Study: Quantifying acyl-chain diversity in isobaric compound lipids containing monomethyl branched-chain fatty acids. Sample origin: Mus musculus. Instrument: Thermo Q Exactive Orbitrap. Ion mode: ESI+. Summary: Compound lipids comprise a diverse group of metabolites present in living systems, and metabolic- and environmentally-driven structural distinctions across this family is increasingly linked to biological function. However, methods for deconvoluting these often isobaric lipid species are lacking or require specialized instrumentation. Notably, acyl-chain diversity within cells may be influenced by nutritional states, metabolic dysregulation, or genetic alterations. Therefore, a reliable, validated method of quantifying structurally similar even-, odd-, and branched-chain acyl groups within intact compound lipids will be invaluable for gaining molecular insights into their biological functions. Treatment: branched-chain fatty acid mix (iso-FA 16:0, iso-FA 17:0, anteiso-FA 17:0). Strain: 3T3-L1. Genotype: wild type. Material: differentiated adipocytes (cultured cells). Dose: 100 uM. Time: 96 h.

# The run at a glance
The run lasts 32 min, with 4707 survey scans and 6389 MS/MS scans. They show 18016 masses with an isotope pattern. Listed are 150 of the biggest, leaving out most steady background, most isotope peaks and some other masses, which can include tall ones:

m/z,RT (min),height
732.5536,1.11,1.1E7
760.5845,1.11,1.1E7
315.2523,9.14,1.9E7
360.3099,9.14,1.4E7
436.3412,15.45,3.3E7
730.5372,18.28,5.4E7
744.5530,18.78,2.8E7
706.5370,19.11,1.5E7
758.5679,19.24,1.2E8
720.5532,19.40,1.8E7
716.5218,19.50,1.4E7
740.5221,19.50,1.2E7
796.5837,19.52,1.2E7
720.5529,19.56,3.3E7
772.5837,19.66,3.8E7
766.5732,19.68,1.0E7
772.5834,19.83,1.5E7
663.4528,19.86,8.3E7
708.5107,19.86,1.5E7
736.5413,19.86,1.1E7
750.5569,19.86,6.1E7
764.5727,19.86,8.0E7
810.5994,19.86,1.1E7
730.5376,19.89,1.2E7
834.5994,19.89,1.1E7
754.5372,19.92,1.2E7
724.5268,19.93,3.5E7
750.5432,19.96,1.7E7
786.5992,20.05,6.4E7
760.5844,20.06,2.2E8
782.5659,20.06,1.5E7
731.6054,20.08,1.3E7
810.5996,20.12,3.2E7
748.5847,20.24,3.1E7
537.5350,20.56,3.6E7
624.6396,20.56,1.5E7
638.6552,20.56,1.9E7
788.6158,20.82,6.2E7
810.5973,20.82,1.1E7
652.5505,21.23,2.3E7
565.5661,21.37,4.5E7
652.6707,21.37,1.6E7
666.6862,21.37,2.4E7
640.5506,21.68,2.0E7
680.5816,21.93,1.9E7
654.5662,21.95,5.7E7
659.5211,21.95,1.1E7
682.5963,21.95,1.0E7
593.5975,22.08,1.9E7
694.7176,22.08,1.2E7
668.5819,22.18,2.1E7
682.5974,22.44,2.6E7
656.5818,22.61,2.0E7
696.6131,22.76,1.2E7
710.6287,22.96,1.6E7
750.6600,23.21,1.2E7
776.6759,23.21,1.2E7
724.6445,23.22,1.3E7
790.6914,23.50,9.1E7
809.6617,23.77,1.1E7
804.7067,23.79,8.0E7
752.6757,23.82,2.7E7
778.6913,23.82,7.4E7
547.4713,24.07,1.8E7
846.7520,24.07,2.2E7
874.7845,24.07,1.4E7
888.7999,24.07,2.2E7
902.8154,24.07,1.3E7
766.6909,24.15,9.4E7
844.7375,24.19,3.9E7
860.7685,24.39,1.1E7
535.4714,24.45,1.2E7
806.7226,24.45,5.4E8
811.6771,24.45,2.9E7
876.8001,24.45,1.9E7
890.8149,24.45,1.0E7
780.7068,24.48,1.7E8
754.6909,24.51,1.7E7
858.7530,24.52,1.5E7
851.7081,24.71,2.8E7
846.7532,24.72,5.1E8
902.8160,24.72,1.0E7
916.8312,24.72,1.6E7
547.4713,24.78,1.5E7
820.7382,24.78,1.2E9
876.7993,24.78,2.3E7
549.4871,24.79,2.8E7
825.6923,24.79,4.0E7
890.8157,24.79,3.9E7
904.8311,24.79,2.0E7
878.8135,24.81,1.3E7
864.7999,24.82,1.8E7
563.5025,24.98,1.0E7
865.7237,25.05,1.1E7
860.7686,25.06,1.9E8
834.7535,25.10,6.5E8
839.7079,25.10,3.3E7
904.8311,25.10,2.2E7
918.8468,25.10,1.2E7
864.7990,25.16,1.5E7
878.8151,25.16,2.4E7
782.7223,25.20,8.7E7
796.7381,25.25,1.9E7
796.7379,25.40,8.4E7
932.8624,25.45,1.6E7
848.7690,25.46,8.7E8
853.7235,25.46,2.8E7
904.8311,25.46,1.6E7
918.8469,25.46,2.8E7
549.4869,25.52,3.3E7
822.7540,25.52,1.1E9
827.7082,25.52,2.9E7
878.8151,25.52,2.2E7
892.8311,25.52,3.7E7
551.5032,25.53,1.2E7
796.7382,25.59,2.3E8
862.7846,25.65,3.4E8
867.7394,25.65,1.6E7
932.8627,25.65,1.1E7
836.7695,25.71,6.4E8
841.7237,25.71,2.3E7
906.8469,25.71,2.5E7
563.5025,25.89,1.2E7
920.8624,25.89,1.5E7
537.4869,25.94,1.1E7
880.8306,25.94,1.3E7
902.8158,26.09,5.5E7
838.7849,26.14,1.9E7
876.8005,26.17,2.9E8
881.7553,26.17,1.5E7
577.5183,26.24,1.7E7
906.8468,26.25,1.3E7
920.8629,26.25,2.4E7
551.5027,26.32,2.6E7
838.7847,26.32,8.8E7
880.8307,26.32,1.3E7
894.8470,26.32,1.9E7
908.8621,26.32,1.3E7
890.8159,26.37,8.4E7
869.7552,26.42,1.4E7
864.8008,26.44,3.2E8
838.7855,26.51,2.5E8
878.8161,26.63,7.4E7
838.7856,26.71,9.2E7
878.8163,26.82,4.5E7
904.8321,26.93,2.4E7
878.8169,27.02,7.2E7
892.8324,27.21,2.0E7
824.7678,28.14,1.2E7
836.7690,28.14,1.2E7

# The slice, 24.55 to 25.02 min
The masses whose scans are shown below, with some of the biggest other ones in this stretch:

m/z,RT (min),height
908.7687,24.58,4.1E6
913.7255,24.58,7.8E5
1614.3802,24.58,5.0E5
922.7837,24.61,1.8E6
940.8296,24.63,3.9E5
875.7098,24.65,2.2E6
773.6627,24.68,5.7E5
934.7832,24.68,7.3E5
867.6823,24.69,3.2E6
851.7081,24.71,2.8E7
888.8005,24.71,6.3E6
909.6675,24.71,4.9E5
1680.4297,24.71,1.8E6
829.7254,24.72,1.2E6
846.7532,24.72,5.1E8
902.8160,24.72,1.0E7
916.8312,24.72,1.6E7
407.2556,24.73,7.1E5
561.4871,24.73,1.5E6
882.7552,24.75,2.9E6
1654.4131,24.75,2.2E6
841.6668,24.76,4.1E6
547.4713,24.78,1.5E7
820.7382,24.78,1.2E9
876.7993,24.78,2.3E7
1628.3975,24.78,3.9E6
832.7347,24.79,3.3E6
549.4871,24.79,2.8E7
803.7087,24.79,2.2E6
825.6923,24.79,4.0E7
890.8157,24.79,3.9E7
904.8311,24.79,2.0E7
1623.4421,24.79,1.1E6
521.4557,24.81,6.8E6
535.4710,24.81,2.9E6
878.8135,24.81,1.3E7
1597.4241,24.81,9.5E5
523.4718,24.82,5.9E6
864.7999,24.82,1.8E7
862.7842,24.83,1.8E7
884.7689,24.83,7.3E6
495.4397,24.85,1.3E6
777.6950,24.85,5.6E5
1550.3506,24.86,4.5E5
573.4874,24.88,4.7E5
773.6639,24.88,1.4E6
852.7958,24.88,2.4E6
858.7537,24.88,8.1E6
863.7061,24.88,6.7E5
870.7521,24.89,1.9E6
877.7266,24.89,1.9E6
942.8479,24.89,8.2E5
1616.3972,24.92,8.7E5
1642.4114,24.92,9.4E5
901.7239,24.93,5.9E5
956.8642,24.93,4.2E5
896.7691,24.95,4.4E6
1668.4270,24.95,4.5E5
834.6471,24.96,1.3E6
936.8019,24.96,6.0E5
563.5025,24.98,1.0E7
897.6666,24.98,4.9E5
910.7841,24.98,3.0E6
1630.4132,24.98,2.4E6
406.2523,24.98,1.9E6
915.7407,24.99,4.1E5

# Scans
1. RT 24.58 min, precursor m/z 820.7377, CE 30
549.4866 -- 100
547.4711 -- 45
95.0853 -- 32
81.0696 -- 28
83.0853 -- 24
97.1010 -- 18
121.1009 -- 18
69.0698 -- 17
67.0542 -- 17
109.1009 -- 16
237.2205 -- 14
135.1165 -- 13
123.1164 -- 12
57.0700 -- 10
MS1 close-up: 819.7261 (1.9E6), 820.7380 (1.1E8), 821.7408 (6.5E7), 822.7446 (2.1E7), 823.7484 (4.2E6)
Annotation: Level 3: TG 48:2 | C51H94O6 | [M+NH4]+.
Peak formulas, by exact mass:
  549.4866 C35H65O4+
  547.4711 C35H63O4+
  237.2205 C16H29O+
  135.1165 C10H15+
  123.1164 C9H15+
  121.1009 C9H13+
  109.1009 C8H13+
  97.1010 C7H13+
  95.0853 C7H11+
  83.0853 C6H11+
  81.0696 C6H9+
  69.0698 C5H9+
  67.0542 C5H7+
  57.0700 C4H9+

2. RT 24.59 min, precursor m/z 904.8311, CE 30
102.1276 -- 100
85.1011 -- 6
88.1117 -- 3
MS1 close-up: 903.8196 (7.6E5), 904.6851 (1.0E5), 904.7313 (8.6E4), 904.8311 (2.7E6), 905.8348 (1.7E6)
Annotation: Best ion formula, uncertain: C57H110NO6+.
Peak formulas, by exact mass:
  85.1011 C6H13+

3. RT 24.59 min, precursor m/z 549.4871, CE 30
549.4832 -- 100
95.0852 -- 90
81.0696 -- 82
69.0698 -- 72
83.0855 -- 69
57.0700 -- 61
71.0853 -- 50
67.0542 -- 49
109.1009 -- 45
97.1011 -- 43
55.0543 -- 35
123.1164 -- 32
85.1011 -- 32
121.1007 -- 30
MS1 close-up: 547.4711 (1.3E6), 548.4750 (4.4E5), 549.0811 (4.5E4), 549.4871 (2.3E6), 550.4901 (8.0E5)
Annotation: Appears at about the same time as scan 1, whose fragments include this mass, so it may be a piece formed before the scan. Without that clue: Small ions: 123.1164 C9H15+, 121.1007 C9H13+, 109.1009 C8H13+, 97.1011 C7H13+, 95.0852 C7H11+, 85.1011 C6H13+, 83.0855 C6H11+, 81.0696 C6H9+, 71.0853 C5H11+, 69.0698 C5H9+, 67.0542 C5H7+, 57.0700 C4H9+, 55.0543 C4H7+.

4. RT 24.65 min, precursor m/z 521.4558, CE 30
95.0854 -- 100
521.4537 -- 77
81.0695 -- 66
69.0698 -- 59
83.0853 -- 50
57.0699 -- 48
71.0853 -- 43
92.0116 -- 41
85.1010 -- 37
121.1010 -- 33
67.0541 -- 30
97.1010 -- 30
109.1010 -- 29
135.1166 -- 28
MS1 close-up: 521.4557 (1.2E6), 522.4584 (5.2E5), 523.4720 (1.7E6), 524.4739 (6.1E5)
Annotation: Likely formula C33H62O5 ([M+H-H2O]+, ion C33H61O4+).
Peak formulas, by exact mass:
  521.4537 C33H61O4+ (precursor)
  135.1166 C10H15+
  121.1010 C9H13+
  109.1010 C8H13+
  97.1010 C7H13+
  95.0854 C7H11+
  85.1010 C6H13+
  83.0853 C6H11+
  81.0695 C6H9+
  71.0853 C5H11+
  69.0698 C5H9+
  67.0541 C5H7+
  57.0699 C4H9+

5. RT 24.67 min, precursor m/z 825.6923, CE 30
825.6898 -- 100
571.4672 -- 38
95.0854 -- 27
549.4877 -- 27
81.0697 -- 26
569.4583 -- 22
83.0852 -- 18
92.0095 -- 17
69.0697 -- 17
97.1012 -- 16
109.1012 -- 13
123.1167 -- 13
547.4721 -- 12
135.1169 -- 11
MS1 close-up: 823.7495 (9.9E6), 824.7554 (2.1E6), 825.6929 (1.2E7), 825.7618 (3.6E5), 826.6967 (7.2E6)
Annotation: Appears at about the same time as scan 1, and the two masses fit one molecule, C51H94O6, as [M+NH4]+ there and [M+Na]+ here. So this ion is probably C51H94NaO6+.
Peak formulas, by exact mass:
  825.6898 C51H94NaO6+ (precursor)
  571.4672 C35H64NaO4+
  549.4877 C35H65O4+
  547.4721 C35H63O4+
  135.1169 C10H15+
  123.1167 C9H15+
  109.1012 C8H13+
  97.1012 C7H13+
  95.0854 C7H11+
  83.0852 C6H11+
  81.0697 C6H9+
  69.0697 C5H9+

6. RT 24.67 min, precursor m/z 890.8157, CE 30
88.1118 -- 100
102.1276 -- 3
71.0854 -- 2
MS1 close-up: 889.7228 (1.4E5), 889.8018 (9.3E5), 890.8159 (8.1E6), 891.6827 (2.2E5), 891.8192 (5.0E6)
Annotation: Best ion formula, uncertain: C56H108NO6+.

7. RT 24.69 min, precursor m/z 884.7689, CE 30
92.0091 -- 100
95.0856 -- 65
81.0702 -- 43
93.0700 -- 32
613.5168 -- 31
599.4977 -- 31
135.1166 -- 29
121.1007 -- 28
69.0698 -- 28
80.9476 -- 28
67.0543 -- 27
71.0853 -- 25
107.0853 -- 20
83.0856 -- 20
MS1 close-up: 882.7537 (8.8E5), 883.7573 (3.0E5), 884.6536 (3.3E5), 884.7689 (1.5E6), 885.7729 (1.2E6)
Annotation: Best ion formula, uncertain: C56H102NO6+.
Peak formulas, by exact mass:
  613.5168 C40H69O4+
  135.1166 C10H15+
  121.1007 C9H13+
  107.0853 C8H11+
  95.0856 C7H11+
  93.0700 C7H9+
  83.0856 C6H11+
  81.0702 C6H9+
  71.0853 C5H11+
  69.0698 C5H9+
  67.0543 C5H7+

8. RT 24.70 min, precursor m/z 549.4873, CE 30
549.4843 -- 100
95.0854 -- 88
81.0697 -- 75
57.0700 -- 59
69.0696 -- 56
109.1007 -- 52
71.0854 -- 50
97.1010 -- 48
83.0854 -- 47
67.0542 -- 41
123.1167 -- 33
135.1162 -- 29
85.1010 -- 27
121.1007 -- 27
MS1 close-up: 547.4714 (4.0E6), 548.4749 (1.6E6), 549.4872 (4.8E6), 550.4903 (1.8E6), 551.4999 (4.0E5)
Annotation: Comes out with scan 1, whose fragments include this mass, so it may be a piece formed before the scan. Without that clue: Composition C35H65O4+; not identified further. Likely class: Glycerolipids.
Peak formulas, by exact mass:
  549.4843 C35H65O4+ (precursor)
  135.1162 C10H15+
  123.1167 C9H15+
  121.1007 C9H13+
  109.1007 C8H13+
  97.1010 C7H13+
  95.0854 C7H11+
  85.1010 C6H13+
  83.0854 C6H11+
  81.0697 C6H9+
  71.0854 C5H11+
  69.0696 C5H9+
  67.0542 C5H7+
  57.0700 C4H9+

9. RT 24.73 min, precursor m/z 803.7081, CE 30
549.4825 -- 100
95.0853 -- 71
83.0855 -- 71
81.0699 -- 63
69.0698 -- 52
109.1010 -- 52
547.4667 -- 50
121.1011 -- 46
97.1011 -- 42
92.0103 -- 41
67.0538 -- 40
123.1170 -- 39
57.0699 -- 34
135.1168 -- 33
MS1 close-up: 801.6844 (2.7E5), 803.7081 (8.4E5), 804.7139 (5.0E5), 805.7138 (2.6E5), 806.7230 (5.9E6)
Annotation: Appears at about the same time as scan 1, and together they fit one molecule, C51H94O6, as [M+NH4]+ there and [M+H]+ here. That would make the ion C51H95O6+.
Peak formulas, by exact mass:
  135.1168 C10H15+
  123.1170 C9H15+
  121.1011 C9H13+
  109.1010 C8H13+
  97.1011 C7H13+
  95.0853 C7H11+
  83.0855 C6H11+
  81.0699 C6H9+
  69.0698 C5H9+
  67.0538 C5H7+
  57.0699 C4H9+

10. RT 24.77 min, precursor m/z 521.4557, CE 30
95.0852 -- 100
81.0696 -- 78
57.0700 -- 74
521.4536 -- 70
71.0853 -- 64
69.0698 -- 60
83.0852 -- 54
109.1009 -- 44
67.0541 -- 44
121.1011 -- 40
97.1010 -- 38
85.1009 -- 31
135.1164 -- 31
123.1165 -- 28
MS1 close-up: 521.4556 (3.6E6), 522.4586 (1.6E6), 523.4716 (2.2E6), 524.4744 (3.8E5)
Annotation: Composition C33H61O4+; not identified further.
Peak formulas, by exact mass:
  521.4536 C33H61O4+ (precursor)
  135.1164 C10H15+
  123.1165 C9H15+
  121.1011 C9H13+
  109.1009 C8H13+
  97.1010 C7H13+
  95.0852 C7H11+
  85.1009 C6H13+
  83.0852 C6H11+
  81.0696 C6H9+
  71.0853 C5H11+
  69.0698 C5H9+
  67.0541 C5H7+
  57.0700 C4H9+

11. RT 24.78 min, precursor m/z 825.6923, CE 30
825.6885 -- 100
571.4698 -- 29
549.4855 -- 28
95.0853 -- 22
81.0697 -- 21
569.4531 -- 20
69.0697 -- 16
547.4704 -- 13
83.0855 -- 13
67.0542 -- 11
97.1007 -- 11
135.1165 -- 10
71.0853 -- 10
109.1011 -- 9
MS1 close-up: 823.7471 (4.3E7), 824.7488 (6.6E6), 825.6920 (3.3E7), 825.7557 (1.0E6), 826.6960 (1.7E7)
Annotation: This mass peaks at the same time as that of scan 1, and the two masses fit one molecule, C51H94O6, as [M+NH4]+ there and [M+Na]+ here. The ion is then C51H94NaO6+.
Peak formulas, by exact mass:
  825.6885 C51H94NaO6+ (precursor)
  569.4531 C35H62NaO4+
  547.4704 C35H63O4+
  135.1165 C10H15+
  109.1011 C8H13+
  97.1007 C7H13+
  95.0853 C7H11+
  83.0855 C6H11+
  81.0697 C6H9+
  71.0853 C5H11+
  69.0697 C5H9+
  67.0542 C5H7+

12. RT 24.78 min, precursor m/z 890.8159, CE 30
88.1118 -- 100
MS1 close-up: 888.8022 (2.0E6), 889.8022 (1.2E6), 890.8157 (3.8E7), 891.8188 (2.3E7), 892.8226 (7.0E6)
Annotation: Best ion formula, uncertain: C56H108NO6+. A better scan would help confirm this.

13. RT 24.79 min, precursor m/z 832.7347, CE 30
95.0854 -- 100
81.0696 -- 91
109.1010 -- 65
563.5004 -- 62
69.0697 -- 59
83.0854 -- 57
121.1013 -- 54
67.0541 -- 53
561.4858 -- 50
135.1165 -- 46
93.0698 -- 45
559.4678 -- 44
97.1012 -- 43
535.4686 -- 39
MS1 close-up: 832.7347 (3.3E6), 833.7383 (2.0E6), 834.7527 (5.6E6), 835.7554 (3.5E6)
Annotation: triacylglycerol; TG 49:3; C52H94O6; [M+NH4]+.
Peak formulas, by exact mass:
  563.5004 C36H67O4+
  561.4858 C36H65O4+
  135.1165 C10H15+
  121.1013 C9H13+
  109.1010 C8H13+
  97.1012 C7H13+
  95.0854 C7H11+
  93.0698 C7H9+
  83.0854 C6H11+
  81.0696 C6H9+
  69.0697 C5H9+
  67.0541 C5H7+

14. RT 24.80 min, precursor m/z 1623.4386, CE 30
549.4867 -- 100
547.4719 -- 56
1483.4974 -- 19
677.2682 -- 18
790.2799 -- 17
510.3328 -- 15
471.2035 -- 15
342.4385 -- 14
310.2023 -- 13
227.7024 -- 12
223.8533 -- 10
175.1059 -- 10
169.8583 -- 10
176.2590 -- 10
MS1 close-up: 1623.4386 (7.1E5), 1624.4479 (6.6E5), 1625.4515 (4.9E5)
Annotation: This mass peaks at the same time as that of scan 1, and together they fit one molecule, C51H94O6, as [M+NH4]+ there and [2M+NH4]+ here. That would make the ion C102H192NO12+.

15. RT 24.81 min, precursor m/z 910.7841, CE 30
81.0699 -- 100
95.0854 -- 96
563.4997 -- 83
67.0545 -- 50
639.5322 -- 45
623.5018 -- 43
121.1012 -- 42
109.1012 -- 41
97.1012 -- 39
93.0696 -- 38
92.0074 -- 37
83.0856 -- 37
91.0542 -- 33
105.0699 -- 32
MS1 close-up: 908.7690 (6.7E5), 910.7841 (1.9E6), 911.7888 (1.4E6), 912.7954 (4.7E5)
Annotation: [M+NH4]+ of TG 55:6, C58H100O6 (rule-based lipid annotation).
Peak formulas, by exact mass:
  639.5322 C42H71O4+
  623.5018 C41H67O4+
  121.1012 C9H13+
  109.1012 C8H13+
  105.0699 C8H9+
  97.1012 C7H13+
  95.0854 C7H11+
  93.0696 C7H9+
  91.0542 C7H7+
  83.0856 C6H11+
  81.0699 C6H9+
  67.0545 C5H7+

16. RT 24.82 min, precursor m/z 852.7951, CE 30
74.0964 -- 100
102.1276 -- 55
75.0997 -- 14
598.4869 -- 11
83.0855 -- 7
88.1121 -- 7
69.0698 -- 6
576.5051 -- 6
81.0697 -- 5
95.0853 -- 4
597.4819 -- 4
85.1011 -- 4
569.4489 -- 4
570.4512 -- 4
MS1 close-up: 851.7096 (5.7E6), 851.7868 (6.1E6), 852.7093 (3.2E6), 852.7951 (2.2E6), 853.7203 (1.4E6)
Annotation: Small ions: 102.1276 C6H16N+, 88.1121 C5H14N+, 83.0855 C6H11+, 81.0697 C6H9+, 74.0964 C4H12N+, 69.0698 C5H9+. The spectrum may be mixed.

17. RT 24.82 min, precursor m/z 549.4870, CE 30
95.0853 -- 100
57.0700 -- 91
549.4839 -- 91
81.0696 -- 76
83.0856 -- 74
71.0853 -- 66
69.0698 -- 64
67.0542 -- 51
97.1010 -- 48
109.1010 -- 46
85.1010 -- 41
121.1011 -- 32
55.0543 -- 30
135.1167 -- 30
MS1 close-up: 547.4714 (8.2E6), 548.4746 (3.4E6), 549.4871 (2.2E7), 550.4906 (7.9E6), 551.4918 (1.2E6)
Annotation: This mass peaks at the same time as that of scan 1, whose fragments include this mass, so it may be a piece broken off in the ion source. Without that clue: Composition C35H65O4+; not identified further.
Peak formulas, by exact mass:
  549.4839 C35H65O4+ (precursor)
  135.1167 C10H15+
  121.1011 C9H13+
  109.1010 C8H13+
  97.1010 C7H13+
  95.0853 C7H11+
  85.1010 C6H13+
  83.0856 C6H11+
  81.0696 C6H9+
  71.0853 C5H11+
  69.0698 C5H9+
  67.0542 C5H7+
  57.0700 C4H9+
  55.0543 C4H7+

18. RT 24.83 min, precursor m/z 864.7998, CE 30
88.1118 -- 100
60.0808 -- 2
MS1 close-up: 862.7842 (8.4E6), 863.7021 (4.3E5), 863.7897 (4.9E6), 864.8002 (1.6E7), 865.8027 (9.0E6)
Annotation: Best ion formula, uncertain: C54H106NO6+.

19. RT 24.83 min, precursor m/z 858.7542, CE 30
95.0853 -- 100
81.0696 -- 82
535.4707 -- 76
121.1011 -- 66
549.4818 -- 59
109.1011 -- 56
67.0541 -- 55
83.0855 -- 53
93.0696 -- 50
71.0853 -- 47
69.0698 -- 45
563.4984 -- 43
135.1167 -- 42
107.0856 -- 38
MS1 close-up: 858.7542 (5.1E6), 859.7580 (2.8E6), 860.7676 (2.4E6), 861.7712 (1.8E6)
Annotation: Best ion formula, uncertain: C54H100NO6+.
Peak formulas, by exact mass:
  535.4707 C34H63O4+
  135.1167 C10H15+
  121.1011 C9H13+
  109.1011 C8H13+
  107.0856 C8H11+
  95.0853 C7H11+
  93.0696 C7H9+
  83.0855 C6H11+
  81.0696 C6H9+
  71.0853 C5H11+
  69.0698 C5H9+
  67.0541 C5H7+

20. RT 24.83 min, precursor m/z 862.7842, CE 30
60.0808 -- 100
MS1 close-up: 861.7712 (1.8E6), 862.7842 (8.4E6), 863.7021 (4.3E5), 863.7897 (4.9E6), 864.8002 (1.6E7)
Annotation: Best ion formula, uncertain: C54H104NO6+.

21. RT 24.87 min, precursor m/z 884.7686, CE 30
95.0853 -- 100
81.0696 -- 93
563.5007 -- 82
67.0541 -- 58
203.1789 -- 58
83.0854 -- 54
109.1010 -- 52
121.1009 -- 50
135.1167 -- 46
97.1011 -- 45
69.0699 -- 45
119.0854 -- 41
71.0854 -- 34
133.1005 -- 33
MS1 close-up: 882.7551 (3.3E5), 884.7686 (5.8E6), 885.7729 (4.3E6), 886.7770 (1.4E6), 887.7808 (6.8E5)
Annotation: Best ion formula, uncertain: C56H102NO6+.
Peak formulas, by exact mass:
  563.5007 C36H67O4+
  203.1789 C15H23+
  135.1167 C10H15+
  133.1005 C10H13+
  121.1009 C9H13+
  119.0854 C9H11+
  109.1010 C8H13+
  97.1011 C7H13+
  95.0853 C7H11+
  83.0854 C6H11+
  81.0696 C6H9+
  71.0854 C5H11+
  69.0699 C5H9+
  67.0541 C5H7+

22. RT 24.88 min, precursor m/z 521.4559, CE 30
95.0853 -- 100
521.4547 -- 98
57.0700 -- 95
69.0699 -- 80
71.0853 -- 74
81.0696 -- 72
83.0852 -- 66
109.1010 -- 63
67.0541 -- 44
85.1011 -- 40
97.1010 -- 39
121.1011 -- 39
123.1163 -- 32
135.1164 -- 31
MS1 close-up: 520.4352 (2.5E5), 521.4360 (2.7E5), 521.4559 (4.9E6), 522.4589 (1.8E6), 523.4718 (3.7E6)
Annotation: Composition C33H61O4+; not identified further.
Peak formulas, by exact mass:
  521.4547 C33H61O4+ (precursor)
  135.1164 C10H15+
  123.1163 C9H15+
  121.1011 C9H13+
  109.1010 C8H13+
  97.1010 C7H13+
  95.0853 C7H11+
  85.1011 C6H13+
  83.0852 C6H11+
  81.0696 C6H9+
  71.0853 C5H11+
  69.0699 C5H9+
  67.0541 C5H7+
  57.0700 C4H9+

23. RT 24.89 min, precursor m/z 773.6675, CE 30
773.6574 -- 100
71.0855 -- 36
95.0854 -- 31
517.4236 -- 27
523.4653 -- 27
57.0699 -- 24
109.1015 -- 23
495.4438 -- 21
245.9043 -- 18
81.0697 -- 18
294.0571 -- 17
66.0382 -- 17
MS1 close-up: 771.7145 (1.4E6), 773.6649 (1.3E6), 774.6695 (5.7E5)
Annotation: Best ion formula, uncertain: C49H89O6+.
Peak formulas, by exact mass:
  773.6574 C49H89O6+ (precursor)
  517.4236 C33H57O4+
  109.1015 C8H13+
  95.0854 C7H11+
  81.0697 C6H9+
  71.0855 C5H11+
  57.0699 C4H9+

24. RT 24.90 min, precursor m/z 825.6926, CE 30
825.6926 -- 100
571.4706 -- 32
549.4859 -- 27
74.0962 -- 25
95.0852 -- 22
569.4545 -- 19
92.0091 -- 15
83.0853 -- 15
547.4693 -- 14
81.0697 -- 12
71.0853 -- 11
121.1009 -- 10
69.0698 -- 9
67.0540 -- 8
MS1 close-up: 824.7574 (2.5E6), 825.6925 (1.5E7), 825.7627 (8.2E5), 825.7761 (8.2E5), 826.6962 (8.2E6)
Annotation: This mass peaks at the same time as that of scan 1, and the two masses fit one molecule, C51H94O6, as [M+NH4]+ there and [M+Na]+ here. That would make the ion C51H94NaO6+.
Peak formulas, by exact mass:
  825.6926 C51H94NaO6+ (precursor)
  571.4706 C37H63O4+
  569.4545 C35H62NaO4+
  549.4859 C35H65O4+
  121.1009 C9H13+
  95.0852 C7H11+
  83.0853 C6H11+
  81.0697 C6H9+
  71.0853 C5H11+
  69.0698 C5H9+
  67.0540 C5H7+

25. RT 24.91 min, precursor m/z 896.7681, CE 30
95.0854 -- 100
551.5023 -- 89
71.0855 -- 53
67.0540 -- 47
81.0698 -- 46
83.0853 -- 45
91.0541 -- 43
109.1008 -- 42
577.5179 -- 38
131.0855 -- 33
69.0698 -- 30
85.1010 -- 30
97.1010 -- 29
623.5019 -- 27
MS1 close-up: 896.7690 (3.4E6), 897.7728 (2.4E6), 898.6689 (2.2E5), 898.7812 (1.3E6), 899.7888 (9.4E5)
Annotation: Likely formula C57H98O6 ([M+NH4]+, ion C57H102NO6+).
Peak formulas, by exact mass:
  623.5019 C41H67O4+
  577.5179 C37H69O4+
  551.5023 C35H67O4+
  131.0855 C10H11+
  109.1008 C8H13+
  97.1010 C7H13+
  95.0854 C7H11+
  91.0541 C7H7+
  85.1010 C6H13+
  83.0853 C6H11+
  81.0698 C6H9+
  71.0855 C5H11+
  69.0698 C5H9+
  67.0540 C5H7+

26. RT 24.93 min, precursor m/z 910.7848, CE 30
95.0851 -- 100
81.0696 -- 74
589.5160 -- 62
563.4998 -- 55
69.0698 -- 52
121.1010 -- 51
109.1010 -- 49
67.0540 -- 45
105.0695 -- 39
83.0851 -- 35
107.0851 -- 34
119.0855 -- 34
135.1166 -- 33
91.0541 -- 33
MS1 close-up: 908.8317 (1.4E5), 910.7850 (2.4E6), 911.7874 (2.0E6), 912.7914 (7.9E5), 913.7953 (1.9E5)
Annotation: [M+NH4]+ of TG 55:6, C58H100O6 (rule-based lipid annotation).
Peak formulas, by exact mass:
  589.5160 C38H69O4+
  135.1166 C10H15+
  121.1010 C9H13+
  119.0855 C9H11+
  109.1010 C8H13+
  107.0851 C8H11+
  105.0695 C8H9+
  95.0851 C7H11+
  91.0541 C7H7+
  83.0851 C6H11+
  81.0696 C6H9+
  69.0698 C5H9+
  67.0540 C5H7+

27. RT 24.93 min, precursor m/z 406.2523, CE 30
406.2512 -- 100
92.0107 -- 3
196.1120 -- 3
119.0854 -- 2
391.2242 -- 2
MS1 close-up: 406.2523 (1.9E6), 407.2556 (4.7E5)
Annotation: [M+H]+ of C30H31N; best candidate, uncertain: diAMS, CC(C)(c1ccccc1)c1ccc(Nc2ccc(C(C)(C)c3ccccc3)cc2)cc1.

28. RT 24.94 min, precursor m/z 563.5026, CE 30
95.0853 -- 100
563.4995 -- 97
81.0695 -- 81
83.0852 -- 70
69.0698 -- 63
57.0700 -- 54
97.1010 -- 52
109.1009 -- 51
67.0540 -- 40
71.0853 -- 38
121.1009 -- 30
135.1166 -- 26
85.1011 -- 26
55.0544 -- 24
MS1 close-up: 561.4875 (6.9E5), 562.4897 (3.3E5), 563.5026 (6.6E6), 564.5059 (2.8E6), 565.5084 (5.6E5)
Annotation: Composition C36H67O4+; not identified further.
Peak formulas, by exact mass:
  563.4995 C36H67O4+ (precursor)
  135.1166 C10H15+
  121.1009 C9H13+
  109.1009 C8H13+
  97.1010 C7H13+
  95.0853 C7H11+
  85.1011 C6H13+
  83.0852 C6H11+
  81.0695 C6H9+
  71.0853 C5H11+
  69.0698 C5H9+
  67.0540 C5H7+
  57.0700 C4H9+
  55.0544 C4H7+

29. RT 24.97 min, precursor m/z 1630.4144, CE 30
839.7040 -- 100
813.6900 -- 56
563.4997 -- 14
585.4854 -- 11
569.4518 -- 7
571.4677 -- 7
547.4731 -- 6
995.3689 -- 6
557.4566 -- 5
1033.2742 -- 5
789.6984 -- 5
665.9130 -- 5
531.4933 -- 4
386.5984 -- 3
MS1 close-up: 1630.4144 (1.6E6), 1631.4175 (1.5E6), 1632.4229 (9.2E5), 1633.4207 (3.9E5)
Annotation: Best ion formula, uncertain: C104H189O12+. Another ion of the same compound would help confirm this. Some main peaks are unassigned, so the spectrum may be mixed.

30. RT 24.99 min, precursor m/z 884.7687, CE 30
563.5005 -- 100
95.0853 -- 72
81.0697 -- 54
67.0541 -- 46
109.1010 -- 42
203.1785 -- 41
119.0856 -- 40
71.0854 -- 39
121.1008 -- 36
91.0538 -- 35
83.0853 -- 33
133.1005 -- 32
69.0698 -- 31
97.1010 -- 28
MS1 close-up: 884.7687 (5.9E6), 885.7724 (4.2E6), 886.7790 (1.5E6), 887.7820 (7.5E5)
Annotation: Best ion formula, uncertain: C56H102NO6+.
Peak formulas, by exact mass:
  563.5005 C36H67O4+
  203.1785 C15H23+
  133.1005 C10H13+
  121.1008 C9H13+
  119.0856 C9H11+
  109.1010 C8H13+
  97.1010 C7H13+
  95.0853 C7H11+
  91.0538 C7H7+
  83.0853 C6H11+
  81.0697 C6H9+
  71.0854 C5H11+
  69.0698 C5H9+
  67.0541 C5H7+

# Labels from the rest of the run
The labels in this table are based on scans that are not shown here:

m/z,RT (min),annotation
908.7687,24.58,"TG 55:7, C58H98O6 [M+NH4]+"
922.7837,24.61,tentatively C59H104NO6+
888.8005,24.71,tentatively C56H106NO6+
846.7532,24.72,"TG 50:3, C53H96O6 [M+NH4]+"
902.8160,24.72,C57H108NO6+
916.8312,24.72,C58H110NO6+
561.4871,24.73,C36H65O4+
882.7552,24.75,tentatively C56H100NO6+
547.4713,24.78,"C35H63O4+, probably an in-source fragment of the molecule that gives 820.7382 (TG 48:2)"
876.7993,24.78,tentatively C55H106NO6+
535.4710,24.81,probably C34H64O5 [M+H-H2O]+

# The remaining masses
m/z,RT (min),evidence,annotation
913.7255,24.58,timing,probably [M+Na]+ of the molecule that gives 908.7687 (TG 55:7)
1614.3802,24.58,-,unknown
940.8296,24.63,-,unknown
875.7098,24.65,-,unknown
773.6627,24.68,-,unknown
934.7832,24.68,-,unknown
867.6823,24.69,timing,probably [M+K]+ of the molecule that gives 846.7532 (TG 50:3)
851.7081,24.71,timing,probably [M+Na]+ of the molecule that gives 846.7532 (TG 50:3)
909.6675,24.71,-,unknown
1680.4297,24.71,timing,probably [2M+Na]+ of the molecule that gives 846.7532 (TG 50:3)
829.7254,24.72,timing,probably [M+H]+ of the molecule that gives 846.7532 (TG 50:3)
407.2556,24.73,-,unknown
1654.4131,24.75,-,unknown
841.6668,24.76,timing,probably [M+K]+ of the molecule that gives 820.7382 (TG 48:2)
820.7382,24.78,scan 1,"TG 48:2, C51H94O6 [M+NH4]+"
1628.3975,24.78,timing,probably [2M+Na]+ of the molecule that gives 820.7382 (TG 48:2)
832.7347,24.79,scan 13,"TG 49:3, C52H94O6 [M+NH4]+"
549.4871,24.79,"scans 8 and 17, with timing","C35H65O4+, probably an in-source fragment of the molecule that gives 820.7382 (TG 48:2)"
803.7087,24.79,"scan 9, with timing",probably [M+H]+ of the molecule that gives 820.7382 (TG 48:2)
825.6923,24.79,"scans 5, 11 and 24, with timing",probably [M+Na]+ of the molecule that gives 820.7382 (TG 48:2)
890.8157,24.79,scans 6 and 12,tentatively C56H108NO6+
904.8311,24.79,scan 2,tentatively C57H110NO6+
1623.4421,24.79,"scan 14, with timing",probably [2M+NH4]+ of the molecule that gives 820.7382 (TG 48:2)
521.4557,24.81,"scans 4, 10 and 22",probably C33H62O5 [M+H-H2O]+
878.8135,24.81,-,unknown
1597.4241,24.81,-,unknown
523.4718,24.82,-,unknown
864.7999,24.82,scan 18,tentatively C54H106NO6+
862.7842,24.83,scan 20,tentatively C54H104NO6+
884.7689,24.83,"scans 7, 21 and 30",tentatively C56H102NO6+
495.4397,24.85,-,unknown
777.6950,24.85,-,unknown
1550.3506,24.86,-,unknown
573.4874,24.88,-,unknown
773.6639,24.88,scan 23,tentatively C49H89O6+
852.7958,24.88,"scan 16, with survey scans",probably an isotope peak of 850.7800
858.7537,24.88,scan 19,tentatively C54H100NO6+
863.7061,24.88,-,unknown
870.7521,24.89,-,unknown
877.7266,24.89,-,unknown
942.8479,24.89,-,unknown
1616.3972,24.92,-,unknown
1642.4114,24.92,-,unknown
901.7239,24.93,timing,probably [M+Na]+ of the molecule that gives 896.7691 (C57H98O6)
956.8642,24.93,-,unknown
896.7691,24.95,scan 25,probably C57H98O6 [M+NH4]+
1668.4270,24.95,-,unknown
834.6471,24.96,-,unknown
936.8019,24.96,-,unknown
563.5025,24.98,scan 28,C36H67O4+
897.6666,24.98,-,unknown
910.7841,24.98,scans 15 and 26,"TG 55:6, C58H100O6 [M+NH4]+"
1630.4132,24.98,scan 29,tentatively C104H189O12+ (the spectrum may be mixed)
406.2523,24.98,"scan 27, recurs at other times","tentatively diAMS, C30H31N [M+H]+, usually a lab contaminant (perhaps background, or a peak's tail)"
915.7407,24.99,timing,probably [M+Na]+ of the molecule that gives 910.7841 (TG 55:6)

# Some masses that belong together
- At 24.58 min, 2 masses probably come from one molecule, TG 55:7 (C58H98O6): 908.7687 [M+NH4]+ and 913.7255 [M+Na]+.
- At 24.72 min, 5 masses probably come from one molecule, TG 50:3 (C53H96O6): 846.7532 [M+NH4]+, 829.7254 [M+H]+, 851.7081 [M+Na]+, 867.6823 [M+K]+ and 1680.4297 [2M+Na]+.
- At 24.78 min, 8 masses probably come from one molecule, TG 48:2 (C51H94O6): 820.7382 [M+NH4]+, 803.7087 [M+H]+, 825.6923 [M+Na]+, 841.6668 [M+K]+, 1628.3975 [2M+Na]+, 1623.4421 [2M+NH4]+, 547.4713 fragment and 549.4871 fragment.
- At 24.95 min, 2 masses probably come from one molecule, C57H98O6: 896.7691 [M+NH4]+ and 901.7239 [M+Na]+.
- At 24.98 min, 2 masses probably come from one molecule, TG 55:6 (C58H100O6): 910.7841 [M+NH4]+ and 915.7407 [M+Na]+.